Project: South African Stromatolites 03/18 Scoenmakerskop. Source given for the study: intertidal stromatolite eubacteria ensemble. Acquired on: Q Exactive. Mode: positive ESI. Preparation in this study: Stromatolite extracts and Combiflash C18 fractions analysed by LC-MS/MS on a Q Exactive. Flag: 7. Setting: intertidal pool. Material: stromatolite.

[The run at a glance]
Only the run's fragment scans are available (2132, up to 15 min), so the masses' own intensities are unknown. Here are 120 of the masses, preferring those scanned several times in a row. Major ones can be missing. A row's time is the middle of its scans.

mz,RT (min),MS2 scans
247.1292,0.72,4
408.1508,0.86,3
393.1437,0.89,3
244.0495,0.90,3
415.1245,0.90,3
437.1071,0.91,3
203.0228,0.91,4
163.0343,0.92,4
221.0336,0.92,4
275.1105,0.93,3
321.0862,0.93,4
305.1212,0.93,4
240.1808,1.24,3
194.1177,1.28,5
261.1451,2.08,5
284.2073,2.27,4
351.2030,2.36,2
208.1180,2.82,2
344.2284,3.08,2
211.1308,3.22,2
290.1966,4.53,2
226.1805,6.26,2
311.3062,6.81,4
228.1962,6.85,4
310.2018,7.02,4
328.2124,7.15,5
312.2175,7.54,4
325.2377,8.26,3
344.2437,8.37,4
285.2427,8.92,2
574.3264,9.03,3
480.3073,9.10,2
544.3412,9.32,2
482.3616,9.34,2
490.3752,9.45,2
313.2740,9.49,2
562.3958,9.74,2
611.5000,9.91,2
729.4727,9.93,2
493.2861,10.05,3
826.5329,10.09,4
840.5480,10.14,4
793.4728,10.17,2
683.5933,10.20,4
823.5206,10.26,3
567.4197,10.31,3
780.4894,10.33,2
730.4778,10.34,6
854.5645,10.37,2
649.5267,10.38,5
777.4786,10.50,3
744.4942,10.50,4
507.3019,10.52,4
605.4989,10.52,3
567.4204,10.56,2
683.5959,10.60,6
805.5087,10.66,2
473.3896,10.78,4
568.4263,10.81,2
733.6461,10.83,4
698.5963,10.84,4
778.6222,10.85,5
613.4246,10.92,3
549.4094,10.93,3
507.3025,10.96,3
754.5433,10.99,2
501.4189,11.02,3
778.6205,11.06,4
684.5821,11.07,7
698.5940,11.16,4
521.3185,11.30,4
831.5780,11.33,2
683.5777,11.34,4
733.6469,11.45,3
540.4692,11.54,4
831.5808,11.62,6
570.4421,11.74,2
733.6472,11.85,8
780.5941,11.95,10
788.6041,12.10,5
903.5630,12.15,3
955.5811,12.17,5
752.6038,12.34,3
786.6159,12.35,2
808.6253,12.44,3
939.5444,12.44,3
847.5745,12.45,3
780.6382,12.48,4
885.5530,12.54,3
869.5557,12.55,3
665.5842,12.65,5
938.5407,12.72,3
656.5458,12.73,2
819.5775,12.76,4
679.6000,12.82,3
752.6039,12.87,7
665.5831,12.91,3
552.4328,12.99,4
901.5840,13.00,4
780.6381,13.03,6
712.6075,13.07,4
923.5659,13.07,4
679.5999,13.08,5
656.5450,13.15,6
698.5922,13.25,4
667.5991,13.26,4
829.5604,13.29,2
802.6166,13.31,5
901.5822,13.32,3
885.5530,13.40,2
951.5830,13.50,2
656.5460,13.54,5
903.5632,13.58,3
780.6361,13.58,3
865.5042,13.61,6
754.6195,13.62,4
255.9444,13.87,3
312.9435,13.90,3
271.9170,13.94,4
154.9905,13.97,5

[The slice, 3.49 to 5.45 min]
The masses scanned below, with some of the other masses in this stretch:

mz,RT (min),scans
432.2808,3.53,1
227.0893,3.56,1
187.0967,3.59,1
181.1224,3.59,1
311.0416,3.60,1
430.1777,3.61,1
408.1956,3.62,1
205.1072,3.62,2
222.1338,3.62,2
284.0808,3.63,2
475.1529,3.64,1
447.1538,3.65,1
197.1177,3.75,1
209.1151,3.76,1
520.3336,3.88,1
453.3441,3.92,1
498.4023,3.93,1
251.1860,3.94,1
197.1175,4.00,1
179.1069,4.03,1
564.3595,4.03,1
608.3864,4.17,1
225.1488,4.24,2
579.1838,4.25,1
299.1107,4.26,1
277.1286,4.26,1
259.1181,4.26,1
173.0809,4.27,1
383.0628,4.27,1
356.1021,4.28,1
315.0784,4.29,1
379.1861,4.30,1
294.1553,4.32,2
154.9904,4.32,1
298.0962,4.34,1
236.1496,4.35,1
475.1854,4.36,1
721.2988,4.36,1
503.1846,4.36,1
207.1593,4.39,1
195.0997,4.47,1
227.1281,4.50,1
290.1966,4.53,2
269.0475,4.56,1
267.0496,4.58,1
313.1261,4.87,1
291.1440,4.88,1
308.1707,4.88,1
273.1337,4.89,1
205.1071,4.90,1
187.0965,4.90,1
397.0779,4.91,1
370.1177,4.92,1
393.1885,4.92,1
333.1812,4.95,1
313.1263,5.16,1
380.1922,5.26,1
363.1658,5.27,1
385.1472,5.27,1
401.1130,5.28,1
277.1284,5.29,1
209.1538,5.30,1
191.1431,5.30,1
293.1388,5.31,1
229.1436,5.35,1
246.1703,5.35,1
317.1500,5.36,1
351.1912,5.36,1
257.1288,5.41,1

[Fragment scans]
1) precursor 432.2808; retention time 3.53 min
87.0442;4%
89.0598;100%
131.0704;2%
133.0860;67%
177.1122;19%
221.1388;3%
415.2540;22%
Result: Nonaethylene glycol, OCCOCCOCCOCCOCCOCCOCCOCCOCCO or a close isomer (C18H38O10, [M+NH4]+). Estimated probability 0.94. Likely class: Organooxygen compounds.
Peak formulas, by exact mass: m/z 87.0442 C4H7O2+; m/z 89.0598 C4H9O2+; m/z 133.0860 C6H13O3+; m/z 177.1122 C8H17O4+; m/z 415.2540 C18H39O10+ loss of NH3
Candidates for C18H38O10 [M+NH4]+, with the chance of each: Nonaethylene glycol, OCCOCCOCCOCCOCCOCCOCCOCCOCCO: 44%; other: 56%

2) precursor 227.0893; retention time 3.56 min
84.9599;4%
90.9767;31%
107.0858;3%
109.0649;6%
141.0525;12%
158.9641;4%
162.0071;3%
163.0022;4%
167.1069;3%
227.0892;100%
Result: Composition C9H16NaO5+; not identified further. Another ion of the same compound would help confirm this.

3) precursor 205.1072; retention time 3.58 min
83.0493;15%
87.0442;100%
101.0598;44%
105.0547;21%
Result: C9H17O5+; most likely C9H16O5 as [M+H]+. No structure assigned. Estimated probability 0.98.
Peak formulas, by exact mass: m/z 83.0493 C5H7O+; m/z 87.0442 C4H7O2+; m/z 101.0598 C5H9O2+; m/z 105.0547 C4H9O3+
Candidates for C9H16O5 [M+H]+, with the chance of each: 3-(3-hydroxybutanoyloxy)pentanoic acid, CCC(CC(=O)O)OC(=O)CC(C)O: 10%; other: 90%

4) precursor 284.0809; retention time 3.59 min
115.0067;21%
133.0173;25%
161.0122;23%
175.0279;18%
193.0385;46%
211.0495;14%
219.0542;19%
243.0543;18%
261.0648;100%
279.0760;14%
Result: Reads as metal adduct ion. Estimated probability 0.90.

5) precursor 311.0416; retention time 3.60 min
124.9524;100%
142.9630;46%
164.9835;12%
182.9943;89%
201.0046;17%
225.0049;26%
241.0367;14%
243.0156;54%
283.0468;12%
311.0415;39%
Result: Neutral losses: CO to 283.0468, C6H10O4 to 164.9835. No formula scored well. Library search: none.

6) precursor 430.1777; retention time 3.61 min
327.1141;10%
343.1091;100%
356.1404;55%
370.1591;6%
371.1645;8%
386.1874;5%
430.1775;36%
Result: Ion formula probably C20H29N3NaO4S+. Another ion of the same compound would help confirm this. Estimated probability 0.83.
Peak formulas, by exact mass: m/z 327.1141 C16H20N2NaO2S+; m/z 343.1091 C16H20N2NaO3S+ loss of C4H9NO; m/z 356.1404 C17H23N3NaO2S+ loss of C3H6O2; m/z 370.1591 C20H24N3O2S+; m/z 386.1874 C19H29N3NaO2S+ loss of CO2; m/z 430.1775 precursor

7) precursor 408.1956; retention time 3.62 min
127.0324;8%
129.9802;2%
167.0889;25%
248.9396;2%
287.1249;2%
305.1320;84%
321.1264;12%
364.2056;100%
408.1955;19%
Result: Ion formula probably C20H30N3O4S+. Estimated probability 0.85.
Peak formulas, by exact mass: m/z 127.0324 C5H7N2S+; m/z 167.0889 C10H15S+; m/z 305.1320 C16H21N2O2S+; m/z 321.1264 C16H21N2O3S+ loss of C4H9NO; m/z 364.2056 C19H30N3O2S+ loss of CO2; m/z 408.1955 precursor

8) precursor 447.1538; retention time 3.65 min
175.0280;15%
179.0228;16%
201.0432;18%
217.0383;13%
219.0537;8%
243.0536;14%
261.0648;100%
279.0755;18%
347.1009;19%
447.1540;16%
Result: Reads as metal adduct ion. Estimated probability 0.73.

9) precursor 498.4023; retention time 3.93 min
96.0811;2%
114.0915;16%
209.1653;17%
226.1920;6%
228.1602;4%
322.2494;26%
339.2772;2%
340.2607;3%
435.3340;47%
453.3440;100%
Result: Neutral losses: C2H7N to 453.3440. By mass alone: 114.0915 C6H12NO+. No formula scored well. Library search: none.

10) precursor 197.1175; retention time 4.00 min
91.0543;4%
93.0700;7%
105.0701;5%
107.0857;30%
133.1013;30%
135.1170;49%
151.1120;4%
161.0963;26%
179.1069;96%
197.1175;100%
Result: Loliolide, C11H16O3, [M+H]+, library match (level 2). SMILES CC1(C)CC(O)CC2(C)OC(=O)C=C12. Belongs to Organoheterocyclic compounds / Benzofurans.
Peak formulas, by exact mass: m/z 91.0543 C7H7+; m/z 93.0700 C7H9+; m/z 105.0701 C8H9+ loss of C3H8O3; m/z 107.0857 C8H11+ loss of C3H6O3; m/z 133.1013 C10H13+ loss of CH2O2 + H2O; m/z 135.1170 C10H15+ loss of CH2O3; m/z 151.1120 C10H15O+ loss of CH2O2; m/z 161.0963 C11H13O+ loss of 2 H2O; m/z 179.1069 C11H15O2+ loss of H2O; m/z 197.1175 precursor

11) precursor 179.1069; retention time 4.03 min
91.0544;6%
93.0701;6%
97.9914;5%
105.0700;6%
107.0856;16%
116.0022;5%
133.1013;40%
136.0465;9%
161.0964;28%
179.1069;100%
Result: Comes out with scan 10, and the two masses fit one molecule, C11H16O3, as [M+H]+ there and [M+H-H2O]+ here. The ion is then C11H15O2+.
Peak formulas, by exact mass: m/z 91.0544 C7H7+ loss of C4H8O2; m/z 93.0701 C7H9+ loss of C4H6O2; m/z 105.0700 C8H9+ loss of C3H6O2; m/z 107.0856 C8H11+ loss of C3H4O2; m/z 133.1013 C10H13+ loss of CH2O2; m/z 161.0964 C11H13O+ loss of H2O; m/z 179.1069 precursor

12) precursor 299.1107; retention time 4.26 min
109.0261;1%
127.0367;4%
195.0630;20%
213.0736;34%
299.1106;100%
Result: Tentatively 3R-[3R-(3R-Hydroxybutyryloxy)-butyryloxy)buteric acid, CC(O)CC(=O)OC(C)CC(=O)OC(C)CC(=O)O or a related isomer (C12H20O7, [M+Na]+). Estimated probability 0.52.
Peak formulas, by exact mass: m/z 127.0367 C4H8NaO3+; m/z 195.0630 C8H12NaO4+; m/z 213.0736 C8H14NaO5+ loss of C4H6O2; m/z 299.1106 precursor
Candidates for C12H20O7 [M+Na]+, with the chance of each: 3R-[3R-(3R-Hydroxybutyryloxy)-butyryloxy)buteric acid, CC(O)CC(=O)OC(C)CC(=O)OC(C)CC(=O)O: 41%; other: 59%

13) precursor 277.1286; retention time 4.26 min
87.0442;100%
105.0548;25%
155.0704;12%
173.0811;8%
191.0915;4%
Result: Elutes with scan 12, and the two masses fit one molecule, C12H20O7, as [M+Na]+ there and [M+H]+ here. Tentatively 3R-[3R-(3R-Hydroxybutyryloxy)-butyryloxy)buteric acid, CC(O)CC(=O)OC(C)CC(=O)OC(C)CC(=O)O or a related isomer (C12H20O7, [M+H]+). Estimated probability 0.52.
Peak formulas, by exact mass: m/z 87.0442 C4H7O2+; m/z 105.0548 C4H9O3+; m/z 155.0704 C8H11O3+; m/z 173.0811 C8H13O4+
Candidates for C12H20O7 [M+H]+, with the chance of each: 3R-[3R-(3R-Hydroxybutyryloxy)-butyryloxy)buteric acid, CC(O)CC(=O)OC(C)CC(=O)OC(C)CC(=O)O: 33%; other: 67%

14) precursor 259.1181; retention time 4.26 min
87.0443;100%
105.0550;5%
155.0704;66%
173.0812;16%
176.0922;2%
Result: Composition C12H19O6+; not identified further. Estimated probability 0.99.
Peak formulas, by exact mass: m/z 87.0443 C4H7O2+; m/z 105.0550 C4H9O3+; m/z 155.0704 C8H11O3+; m/z 173.0812 C8H13O4+ loss of C4H6O2
Candidates, with the chance of each: 4,8,12-trimethyl-1,5,9-trioxacyclododecane-2,6,10-trione, CC1CC(=O)OC(C)CC(=O)OC(C)CC(=O)O1 as [M+H]+: 19%; 3R-[3R-(3R-Hydroxybutyryloxy)-butyryloxy)buteric acid, CC(O)CC(=O)OC(C)CC(=O)OC(C)CC(=O)O as [M+H-H2O]+: 8%; other: 73%

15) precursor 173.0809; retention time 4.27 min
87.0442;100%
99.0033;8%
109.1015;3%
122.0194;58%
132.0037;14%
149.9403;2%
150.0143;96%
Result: Ion formula probably C8H13O4+. The call may need more than this one scan. Some main peaks are unassigned, so the spectrum may be mixed.

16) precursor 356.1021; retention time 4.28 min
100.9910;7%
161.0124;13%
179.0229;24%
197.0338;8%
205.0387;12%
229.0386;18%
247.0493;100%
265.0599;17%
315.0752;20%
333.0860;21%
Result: Reads as metal adduct ion. Estimated probability 0.74.

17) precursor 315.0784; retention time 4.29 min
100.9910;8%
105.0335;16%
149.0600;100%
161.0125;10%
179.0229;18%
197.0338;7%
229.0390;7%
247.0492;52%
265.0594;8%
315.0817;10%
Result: Reads as calcium adduct ion (CaC15H17NO4+). Estimated probability 0.50.

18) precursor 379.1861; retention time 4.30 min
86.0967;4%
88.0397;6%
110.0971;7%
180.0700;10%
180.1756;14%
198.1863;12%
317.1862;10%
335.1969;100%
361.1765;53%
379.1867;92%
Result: Ion formula probably C19H27N2O6+. Estimated probability 0.53.
Peak formulas, by exact mass: m/z 86.0967 C5H12N+; m/z 88.0397 C3H6NO2+; m/z 110.0971 C7H12N+; m/z 180.1756 C12H22N+; m/z 317.1862 C18H25N2O3+ loss of CH2O3; m/z 335.1969 C18H27N2O4+ loss of CO2; m/z 361.1765 C19H25N2O5+ loss of H2O; m/z 379.1867 precursor

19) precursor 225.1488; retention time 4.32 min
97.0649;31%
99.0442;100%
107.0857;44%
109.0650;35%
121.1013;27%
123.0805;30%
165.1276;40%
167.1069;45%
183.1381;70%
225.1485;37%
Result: Composition C13H21O3+; not identified further. Estimated probability 1.00.
Peak formulas, by exact mass: m/z 97.0649 C6H9O+; m/z 99.0442 C5H7O2+; m/z 107.0857 C8H11+; m/z 109.0650 C7H9O+; m/z 121.1013 C9H13+; m/z 123.0805 C8H11O+; m/z 165.1276 C11H17O+ loss of C2H4O2; m/z 167.1069 C10H15O2+ loss of C3H6O; m/z 183.1381 C11H19O2+ loss of C2H2O; m/z 225.1485 precursor

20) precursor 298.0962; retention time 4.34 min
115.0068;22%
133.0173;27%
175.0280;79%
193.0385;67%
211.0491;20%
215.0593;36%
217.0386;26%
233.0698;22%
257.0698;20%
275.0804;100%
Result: Reads as metal adduct ion. Estimated probability 0.86.

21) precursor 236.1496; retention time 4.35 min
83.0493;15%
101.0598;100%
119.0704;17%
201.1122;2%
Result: Composition C10H22NO5+; not identified further. Estimated probability 1.00.
Peak formulas, by exact mass: m/z 83.0493 C5H7O+; m/z 101.0598 C5H9O2+; m/z 119.0704 C5H11O3+

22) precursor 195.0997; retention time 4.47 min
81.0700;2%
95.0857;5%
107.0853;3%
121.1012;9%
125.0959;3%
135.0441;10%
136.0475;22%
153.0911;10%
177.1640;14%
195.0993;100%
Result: By mass alone: 121.1012 C9H13+, 107.0853 C8H11+, 95.0857 C7H11+, 81.0700 C6H9+. No formula scored well. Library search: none.

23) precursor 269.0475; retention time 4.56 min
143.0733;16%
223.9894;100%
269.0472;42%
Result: Ion formula probably C11H10N4NaOS+. Estimated probability 0.51.
Peak formulas, by exact mass: m/z 143.0733 C10H9N+•; m/z 269.0472 precursor

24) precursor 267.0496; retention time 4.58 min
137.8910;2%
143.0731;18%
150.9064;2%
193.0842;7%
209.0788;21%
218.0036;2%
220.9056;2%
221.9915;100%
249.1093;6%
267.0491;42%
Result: Neutral losses: C2H7N to 221.9915. Candidate ion formulas, none certain: C12H16BrN2+ 0.37. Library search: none.

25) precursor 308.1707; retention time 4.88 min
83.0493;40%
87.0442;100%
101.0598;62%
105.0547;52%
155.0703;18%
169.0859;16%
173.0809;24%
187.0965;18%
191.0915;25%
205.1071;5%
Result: C13H26NO7+; most likely C13H22O7 as [M+NH4]+. No structure assigned. Estimated probability 1.00.
Peak formulas, by exact mass: m/z 83.0493 C5H7O+; m/z 87.0442 C4H7O2+; m/z 101.0598 C5H9O2+; m/z 105.0547 C4H9O3+; m/z 155.0703 C8H11O3+; m/z 169.0859 C9H13O3+; m/z 173.0809 C8H13O4+; m/z 187.0965 C9H15O4+; m/z 191.0915 C8H15O5+; m/z 205.1071 C9H17O5+
Candidates for C13H22O7 [M+NH4]+, with the chance of each: COC(=O)CC(C)OC(=O)CC(C)OC(=O)CC(C)O: 7%; 3-[3-(4-hydroxybutanoyloxy)pentanoyloxy]butanoic acid, CCC(CC(=O)OC(C)CC(=O)O)OC(=O)CCCO: 4%; other: 89%

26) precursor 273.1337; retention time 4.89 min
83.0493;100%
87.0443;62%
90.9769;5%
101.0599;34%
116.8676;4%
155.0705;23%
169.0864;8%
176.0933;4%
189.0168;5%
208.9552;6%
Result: Appears at about the same time as scan 25, and together they fit one molecule, C13H22O7, as [M+NH4]+ there and [M+H-H2O]+ here. That would make the ion C13H21O6+.
Peak formulas, by exact mass: m/z 83.0493 C5H7O+; m/z 87.0443 C4H7O2+; m/z 101.0599 C5H9O2+; m/z 155.0705 C8H11O3+; m/z 169.0864 C9H13O3+
Candidates for C13H20O6 [M+H]+, with the chance of each: CC1CCC(=O)OC(C)CC(=O)OC(C)CC(=O)O1 (in silico): 16%; CCC1CC(=O)OC(C)CC(=O)OC(C)CC(=O)O1: 8%; other: 76%

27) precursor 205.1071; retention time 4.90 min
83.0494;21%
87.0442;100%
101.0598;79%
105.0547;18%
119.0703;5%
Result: C9H17O5+; most likely C9H16O5 as [M+H]+. No structure assigned. Estimated probability 0.98.
Peak formulas, by exact mass: m/z 83.0494 C5H7O+; m/z 87.0442 C4H7O2+; m/z 101.0598 C5H9O2+; m/z 105.0547 C4H9O3+; m/z 119.0703 C5H11O3+ loss of C4H6O2
Candidates for C9H16O5 [M+H]+, with the chance of each: 3-(3-hydroxybutanoyloxy)pentanoic acid, CCC(CC(=O)O)OC(=O)CC(C)O: 10%; other: 90%

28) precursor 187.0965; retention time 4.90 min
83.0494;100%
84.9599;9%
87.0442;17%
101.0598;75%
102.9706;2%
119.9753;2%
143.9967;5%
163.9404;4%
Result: Elutes with scan 27, and the two masses fit one molecule, C9H16O5, as [M+H]+ there and [M+H-H2O]+ here. That would make the ion C9H15O4+.
Peak formulas, by exact mass: m/z 83.0494 C5H7O+; m/z 87.0442 C4H7O2+; m/z 101.0598 C5H9O2+ loss of C4H6O2

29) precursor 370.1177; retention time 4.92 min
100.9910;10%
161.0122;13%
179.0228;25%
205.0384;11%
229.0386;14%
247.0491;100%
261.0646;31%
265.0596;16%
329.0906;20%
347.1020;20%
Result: Reads as metal adduct ion. Estimated probability 0.69.

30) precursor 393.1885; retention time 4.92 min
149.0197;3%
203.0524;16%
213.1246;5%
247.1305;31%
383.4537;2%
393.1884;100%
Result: Ion formula probably C19H30NaO7+. Estimated probability 0.76.
Peak formulas, by exact mass: m/z 203.0524 C6H12NaO6+; m/z 213.1246 C13H18NaO+; m/z 247.1305 C13H20NaO3+; m/z 393.1884 precursor

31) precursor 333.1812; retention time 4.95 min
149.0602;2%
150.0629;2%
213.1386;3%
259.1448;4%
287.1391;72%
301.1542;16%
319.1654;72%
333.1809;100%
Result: C18H25N2O4+; most likely C18H24N2O4 as [M+H]+. No structure assigned. Estimated probability 0.90.
Peak formulas, by exact mass: m/z 259.1448 C15H19N2O2+ loss of C3H6O2; m/z 287.1391 C16H19N2O3+ loss of C2H6O; m/z 301.1542 C17H21N2O3+ loss of CH4O; m/z 319.1654 C17H23N2O4+ loss of CH2; m/z 333.1809 precursor

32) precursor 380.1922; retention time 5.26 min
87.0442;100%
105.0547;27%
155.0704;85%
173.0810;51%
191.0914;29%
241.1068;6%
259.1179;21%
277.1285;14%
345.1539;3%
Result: Tentatively CC(O)CC(=O)OC(C)CC(=O)OC(C)CC(=O)OC(C)CC(=O)O or a related isomer (C16H26O9, [M+NH4]+). Estimated probability 0.52. Likely class: Carboxylic acids and derivatives.
Peak formulas, by exact mass: m/z 87.0442 C4H7O2+; m/z 105.0547 C4H9O3+; m/z 155.0704 C8H11O3+; m/z 173.0810 C8H13O4+; m/z 191.0914 C8H15O5+; m/z 259.1179 C12H19O6+; m/z 277.1285 C12H21O7+
Candidates for C16H26O9 [M+NH4]+, with the chance of each: CC(O)CC(=O)OC(C)CC(=O)OC(C)CC(=O)OC(C)CC(=O)O: 41%; other: 59%

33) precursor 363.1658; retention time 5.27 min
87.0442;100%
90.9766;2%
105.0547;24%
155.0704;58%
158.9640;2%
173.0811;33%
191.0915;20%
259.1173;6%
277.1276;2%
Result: Appears at about the same time as scan 32, and together they fit one molecule, C16H26O9, as [M+NH4]+ there and [M+H]+ here. That would make the ion C16H27O9+.
Peak formulas, by exact mass: m/z 87.0442 C4H7O2+; m/z 105.0547 C4H9O3+; m/z 155.0704 C8H11O3+; m/z 173.0811 C8H13O4+; m/z 191.0915 C8H15O5+; m/z 259.1173 C12H19O6+

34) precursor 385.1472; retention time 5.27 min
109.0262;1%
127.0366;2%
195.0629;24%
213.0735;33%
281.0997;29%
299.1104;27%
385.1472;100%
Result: Elutes with scan 32, and the two masses fit one molecule, C16H26O9, as [M+NH4]+ there and [M+Na]+ here. That would make the ion C16H26NaO9+.
Peak formulas, by exact mass: m/z 127.0366 C4H8NaO3+; m/z 195.0629 C8H12NaO4+; m/z 213.0735 C8H14NaO5+; m/z 281.0997 C12H18NaO6+; m/z 299.1104 C12H20NaO7+ loss of C4H6O2; m/z 385.1472 precursor
Candidates for C16H26O9 [M+Na]+, with the chance of each: CC(O)CC(=O)OC(C)CC(=O)OC(C)CC(=O)OC(C)CC(=O)O: 50%; other: 50%

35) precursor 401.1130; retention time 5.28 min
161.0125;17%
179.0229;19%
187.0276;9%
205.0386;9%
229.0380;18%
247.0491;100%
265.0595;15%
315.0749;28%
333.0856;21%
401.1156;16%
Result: Reads as metal adduct ion. Estimated probability 0.70.

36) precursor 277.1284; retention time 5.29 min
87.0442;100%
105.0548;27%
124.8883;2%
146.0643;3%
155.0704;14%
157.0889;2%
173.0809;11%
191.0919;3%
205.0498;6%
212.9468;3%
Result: Tentatively 3R-[3R-(3R-Hydroxybutyryloxy)-butyryloxy)buteric acid, CC(O)CC(=O)OC(C)CC(=O)OC(C)CC(=O)O or a related isomer (C12H20O7, [M+H]+). Estimated probability 0.52.
Peak formulas, by exact mass: m/z 87.0442 C4H7O2+; m/z 105.0548 C4H9O3+; m/z 155.0704 C8H11O3+; m/z 173.0809 C8H13O4+
Candidates for C12H20O7 [M+H]+, with the chance of each: 3R-[3R-(3R-Hydroxybutyryloxy)-butyryloxy)buteric acid, CC(O)CC(=O)OC(C)CC(=O)OC(C)CC(=O)O: 33%; other: 67%

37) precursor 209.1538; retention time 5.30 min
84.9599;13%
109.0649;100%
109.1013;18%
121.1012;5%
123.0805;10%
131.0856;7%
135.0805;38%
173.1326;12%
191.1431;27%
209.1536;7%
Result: C13H21O2+; most likely C13H20O2 as [M+H]+. No structure assigned. Estimated probability 0.84.
Peak formulas, by exact mass: m/z 109.0649 C7H9O+; m/z 109.1013 C8H13+; m/z 121.1012 C9H13+ loss of C4H8O2; m/z 123.0805 C8H11O+ loss of C5H10O; m/z 131.0856 C10H11+; m/z 135.0805 C9H11O+ loss of C4H10O; m/z 173.1326 C13H17+ loss of 2 H2O; m/z 191.1431 C13H19O+ loss of H2O; m/z 209.1536 precursor

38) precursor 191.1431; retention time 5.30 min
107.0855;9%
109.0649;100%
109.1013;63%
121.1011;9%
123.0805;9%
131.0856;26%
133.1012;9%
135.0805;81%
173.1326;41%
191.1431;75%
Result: Comes out with scan 37, and the two masses fit one molecule, C13H20O2, as [M+H]+ there and [M+H-H2O]+ here. That would make the ion C13H19O+.
Peak formulas, by exact mass: m/z 107.0855 C8H11+ loss of C5H8O; m/z 109.0649 C7H9O+ loss of C6H10; m/z 109.1013 C8H13+ loss of C5H6O; m/z 121.1011 C9H13+ loss of C4H6O; m/z 123.0805 C8H11O+ loss of C5H8; m/z 131.0856 C10H11+ loss of C3H8O; m/z 133.1012 C10H13+ loss of C3H6O; m/z 135.0805 C9H11O+ loss of C4H8; m/z 173.1326 C13H17+ loss of H2O; m/z 191.1431 precursor

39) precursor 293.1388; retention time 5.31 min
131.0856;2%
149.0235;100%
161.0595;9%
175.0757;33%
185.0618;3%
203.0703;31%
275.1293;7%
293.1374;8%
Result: Composition C16H21O5+; not identified further. Estimated probability 0.98.
Peak formulas, by exact mass: m/z 149.0235 C8H5O3+; m/z 161.0595 C10H9O2+; m/z 175.0757 C11H11O2+; m/z 203.0703 C12H11O3+ loss of C4H10O2; m/z 275.1293 C16H19O4+ loss of H2O; m/z 293.1374 precursor

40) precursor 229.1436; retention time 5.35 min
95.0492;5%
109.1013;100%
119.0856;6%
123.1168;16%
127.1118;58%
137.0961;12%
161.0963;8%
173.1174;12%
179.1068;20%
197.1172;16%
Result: C12H21O4+; most likely C12H20O4 as [M+H]+. No structure assigned. Estimated probability 0.99. Likely class: Keto acids and derivatives.
Peak formulas, by exact mass: m/z 95.0492 C6H7O+; m/z 109.1013 C8H13+; m/z 119.0856 C9H11+; m/z 123.1168 C9H15+; m/z 127.1118 C8H15O+; m/z 137.0961 C9H13O+ loss of C3H8O3; m/z 161.0963 C11H13O+; m/z 173.1174 C9H17O3+ loss of C3H4O; m/z 179.1068 C11H15O2+; m/z 197.1172 C11H17O3+ loss of CH4O

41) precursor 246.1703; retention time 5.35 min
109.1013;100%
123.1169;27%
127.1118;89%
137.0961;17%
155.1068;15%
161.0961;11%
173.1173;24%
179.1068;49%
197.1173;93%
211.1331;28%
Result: Appears at about the same time as scan 40, and the two masses fit one molecule, C12H20O4, as [M+H]+ there and [M+NH4]+ here. The ion is then C12H24NO4+.
Peak formulas, by exact mass: m/z 109.1013 C8H13+; m/z 123.1169 C9H15+; m/z 127.1118 C8H15O+; m/z 137.0961 C9H13O+; m/z 155.1068 C9H15O2+ loss of C3H9NO2; m/z 161.0961 C11H13O+; m/z 173.1173 C9H17O3+ loss of C3H7NO; m/z 179.1068 C11H15O2+; m/z 197.1173 C11H17O3+; m/z 211.1331 C12H19O3+ loss of H2O + NH3

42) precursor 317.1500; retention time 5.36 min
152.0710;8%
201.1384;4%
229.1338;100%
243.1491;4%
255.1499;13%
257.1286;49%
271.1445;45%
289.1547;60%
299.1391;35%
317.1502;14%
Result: C17H21N2O4+; most likely C17H20N2O4 as [M+H]+. No structure assigned. Estimated probability 0.86. Likely class: Tetrapyrroles and derivatives.
Peak formulas, by exact mass: m/z 152.0710 C8H10NO2+; m/z 229.1338 C14H17N2O+ loss of C3H4O3; m/z 243.1491 C15H19N2O+ loss of C2H2O3; m/z 255.1499 C16H19N2O+ loss of CH2O3; m/z 257.1286 C15H17N2O2+ loss of C2H4O2; m/z 271.1445 C16H19N2O2+ loss of CH2O2; m/z 289.1547 C16H21N2O3+ loss of CO; m/z 299.1391 C17H19N2O3+ loss of H2O; m/z 317.1502 precursor
Candidates for C17H20N2O4 [M+H]+, with the chance of each: CCC1=C(C)C(=O)NC1=Cc1[nH]c(C=O)c(CCC(=O)O)c1C (in silico): 11%; CCC1=C(C)C(=Cc2[nH]c(C=O)c(CCC(=O)O)c2C)NC1=O (in silico): 5%; other: 84%

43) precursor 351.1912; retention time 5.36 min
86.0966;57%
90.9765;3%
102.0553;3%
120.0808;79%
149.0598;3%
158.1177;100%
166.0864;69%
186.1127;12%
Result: C18H27N2O5+; most likely C18H26N2O5 as [M+H]+. No structure assigned. Estimated probability 1.00.
Peak formulas, by exact mass: m/z 86.0966 C5H12N+; m/z 120.0808 C8H10N+; m/z 158.1177 C8H16NO2+; m/z 166.0864 C9H12NO2+; m/z 186.1127 C9H16NO3+
Candidates for C18H26N2O5 [M+H]+, with the chance of each: CCC(C)C(NC(=O)C(C)O)C(=O)NC(Cc1ccccc1)C(=O)O (in silico): 15%; CC(C)CC(NC(=O)C(C)O)C(=O)NC(Cc1ccccc1)C(=O)O (in silico): 3%; other: 82%

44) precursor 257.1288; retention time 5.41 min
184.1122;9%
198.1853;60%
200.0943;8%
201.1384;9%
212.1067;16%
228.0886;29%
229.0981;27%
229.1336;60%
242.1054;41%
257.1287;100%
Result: Composition C15H17N2O2+; not identified further. May be an in-source fragment. Estimated probability 1.00.
Peak formulas, by exact mass: m/z 184.1122 C13H14N+ loss of C2H3NO2; m/z 200.0943 C12H12N2O+•; m/z 201.1384 C13H17N2+ loss of C2O2; m/z 212.1067 C14H14NO+ loss of CH3NO; m/z 228.0886 C13H12N2O2+•; m/z 229.0981 C13H13N2O2+ loss of C2H4; m/z 229.1336 C14H17N2O+ loss of CO; m/z 242.1054 C14H14N2O2+•; m/z 257.1287 precursor

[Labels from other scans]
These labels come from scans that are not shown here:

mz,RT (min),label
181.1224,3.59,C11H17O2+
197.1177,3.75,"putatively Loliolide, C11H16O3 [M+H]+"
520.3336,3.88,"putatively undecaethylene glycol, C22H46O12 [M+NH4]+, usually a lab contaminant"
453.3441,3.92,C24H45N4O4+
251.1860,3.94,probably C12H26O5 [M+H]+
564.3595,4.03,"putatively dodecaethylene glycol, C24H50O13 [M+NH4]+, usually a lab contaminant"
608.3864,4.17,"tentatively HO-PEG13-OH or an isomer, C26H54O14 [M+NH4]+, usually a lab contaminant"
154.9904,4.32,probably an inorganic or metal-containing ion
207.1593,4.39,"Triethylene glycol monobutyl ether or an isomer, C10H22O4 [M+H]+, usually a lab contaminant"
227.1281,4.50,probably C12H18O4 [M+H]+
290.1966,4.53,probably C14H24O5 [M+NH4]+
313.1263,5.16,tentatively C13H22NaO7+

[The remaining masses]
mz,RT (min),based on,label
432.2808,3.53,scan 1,"Nonaethylene glycol or an isomer, C18H38O10 [M+NH4]+, usually a lab contaminant"
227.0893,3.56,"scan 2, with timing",probably [M+Na]+ of the molecule that gives 205.1072 (C9H16O5)
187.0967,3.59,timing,probably [M+H-H2O]+ of the molecule that gives 205.1072 (C9H16O5)
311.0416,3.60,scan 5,unknown
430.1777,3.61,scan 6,tentatively C20H29N3NaO4S+
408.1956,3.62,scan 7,tentatively C20H30N3O4S+
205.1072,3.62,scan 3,probably C9H16O5 [M+H]+
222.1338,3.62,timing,probably [M+NH4]+ of the molecule that gives 205.1072 (C9H16O5)
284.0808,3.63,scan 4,probably a metal adduct ion
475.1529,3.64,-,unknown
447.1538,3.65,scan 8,probably a metal adduct ion
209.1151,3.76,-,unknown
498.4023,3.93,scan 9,unknown
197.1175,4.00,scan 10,"putatively Loliolide, C11H16O3 [M+H]+"
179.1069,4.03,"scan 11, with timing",probably [M+H-H2O]+ of the molecule that gives 197.1175 (putatively Loliolide)
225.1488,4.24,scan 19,C13H21O3+
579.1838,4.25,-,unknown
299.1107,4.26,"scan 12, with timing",probably [M+Na]+ of the molecule that gives 277.1286 (C12H20O7)
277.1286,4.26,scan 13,"tentatively 3R-[3R-(3R-Hydroxybutyryloxy)-butyryloxy)buteric acid or an isomer, C12H20O7 [M+H]+"
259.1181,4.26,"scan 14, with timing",probably [M+H-H2O]+ of the molecule that gives 277.1286 (C12H20O7)
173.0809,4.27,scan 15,tentatively C8H13O4+ (the spectrum may be mixed)
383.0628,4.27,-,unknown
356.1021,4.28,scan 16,probably a metal adduct ion
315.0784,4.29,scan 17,probably a calcium adduct ion
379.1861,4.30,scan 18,tentatively C19H27N2O6+
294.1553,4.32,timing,probably [M+NH4]+ of the molecule that gives 277.1286 (C12H20O7)
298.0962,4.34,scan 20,probably a metal adduct ion
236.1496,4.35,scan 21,C10H22NO5+
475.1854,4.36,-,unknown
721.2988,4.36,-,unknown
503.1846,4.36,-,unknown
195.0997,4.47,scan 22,unknown
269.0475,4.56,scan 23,tentatively C11H10N4NaOS+
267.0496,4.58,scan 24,unknown
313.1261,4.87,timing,probably [M+Na]+ of the molecule that gives 308.1707 (C13H22O7)
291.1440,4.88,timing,probably [M+H]+ of the molecule that gives 308.1707 (C13H22O7)
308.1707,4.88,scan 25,probably C13H22O7 [M+NH4]+
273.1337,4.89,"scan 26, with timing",probably [M+H-H2O]+ of the molecule that gives 308.1707 (C13H22O7)
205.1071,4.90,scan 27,probably C9H16O5 [M+H]+
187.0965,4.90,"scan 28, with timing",probably [M+H-H2O]+ of the molecule that gives 205.1071 (C9H16O5)
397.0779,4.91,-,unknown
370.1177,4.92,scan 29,probably a metal adduct ion
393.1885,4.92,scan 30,tentatively C19H30NaO7+
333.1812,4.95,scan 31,probably C18H24N2O4 [M+H]+
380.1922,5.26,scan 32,"tentatively CC(O)CC(=O)OC(C)CC(=O)OC(C)CC(=O)OC(C)CC(=O)O or an isomer, C16H26O9 [M+NH4]+"
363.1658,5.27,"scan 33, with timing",probably [M+H]+ of the molecule that gives 380.1922 (C16H26O9)
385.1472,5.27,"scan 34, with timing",probably [M+Na]+ of the molecule that gives 380.1922 (C16H26O9)
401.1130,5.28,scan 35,probably a metal adduct ion
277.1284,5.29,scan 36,"tentatively 3R-[3R-(3R-Hydroxybutyryloxy)-butyryloxy)buteric acid or an isomer, C12H20O7 [M+H]+"
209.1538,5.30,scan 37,probably C13H20O2 [M+H]+
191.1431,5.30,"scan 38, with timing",probably [M+H-H2O]+ of the molecule that gives 209.1538 (C13H20O2)
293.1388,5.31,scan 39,C16H21O5+
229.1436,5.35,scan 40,probably C12H20O4 [M+H]+
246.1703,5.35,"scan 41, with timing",probably [M+NH4]+ of the molecule that gives 229.1436 (C12H20O4)
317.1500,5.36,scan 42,probably C17H20N2O4 [M+H]+
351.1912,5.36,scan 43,probably C18H26N2O5 [M+H]+
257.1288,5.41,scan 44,C15H17N2O2+

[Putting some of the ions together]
- At 3.62 min, 4 masses probably come from one molecule, C9H16O5: 205.1072 [M+H]+, 227.0893 [M+Na]+, 222.1338 [M+NH4]+ and 187.0967 [M+H-H2O]+.
- At 4.00 min, 2 masses probably come from one molecule, putatively Loliolide (C11H16O3): 197.1175 [M+H]+ and 179.1069 [M+H-H2O]+.
- At 4.26 min, 4 masses probably come from one molecule, tentatively 3R-[3R-(3R-Hydroxybutyryloxy)-butyryloxy)buteric acid or an isomer (C12H20O7): 277.1286 [M+H]+, 299.1107 [M+Na]+, 294.1553 [M+NH4]+ and 259.1181 [M+H-H2O]+.
- At 4.88 min, 4 masses probably come from one molecule, C13H22O7: 308.1707 [M+NH4]+, 291.1440 [M+H]+, 313.1261 [M+Na]+ and 273.1337 [M+H-H2O]+.
- At 4.90 min, 2 masses probably come from one molecule, C9H16O5: 205.1071 [M+H]+ and 187.0965 [M+H-H2O]+.
- At 5.26 min, 3 masses probably come from one molecule, tentatively CC(O)CC(=O)OC(C)CC(=O)OC(C)CC(=O)OC(C)CC(=O)O or an isomer (C16H26O9): 380.1922 [M+NH4]+, 363.1658 [M+H]+ and 385.1472 [M+Na]+.
- At 5.30 min, 2 masses probably come from one molecule, C13H20O2: 209.1538 [M+H]+ and 191.1431 [M+H-H2O]+.
- At 5.35 min, 2 masses probably come from one molecule, C12H20O4: 229.1436 [M+H]+ and 246.1703 [M+NH4]+.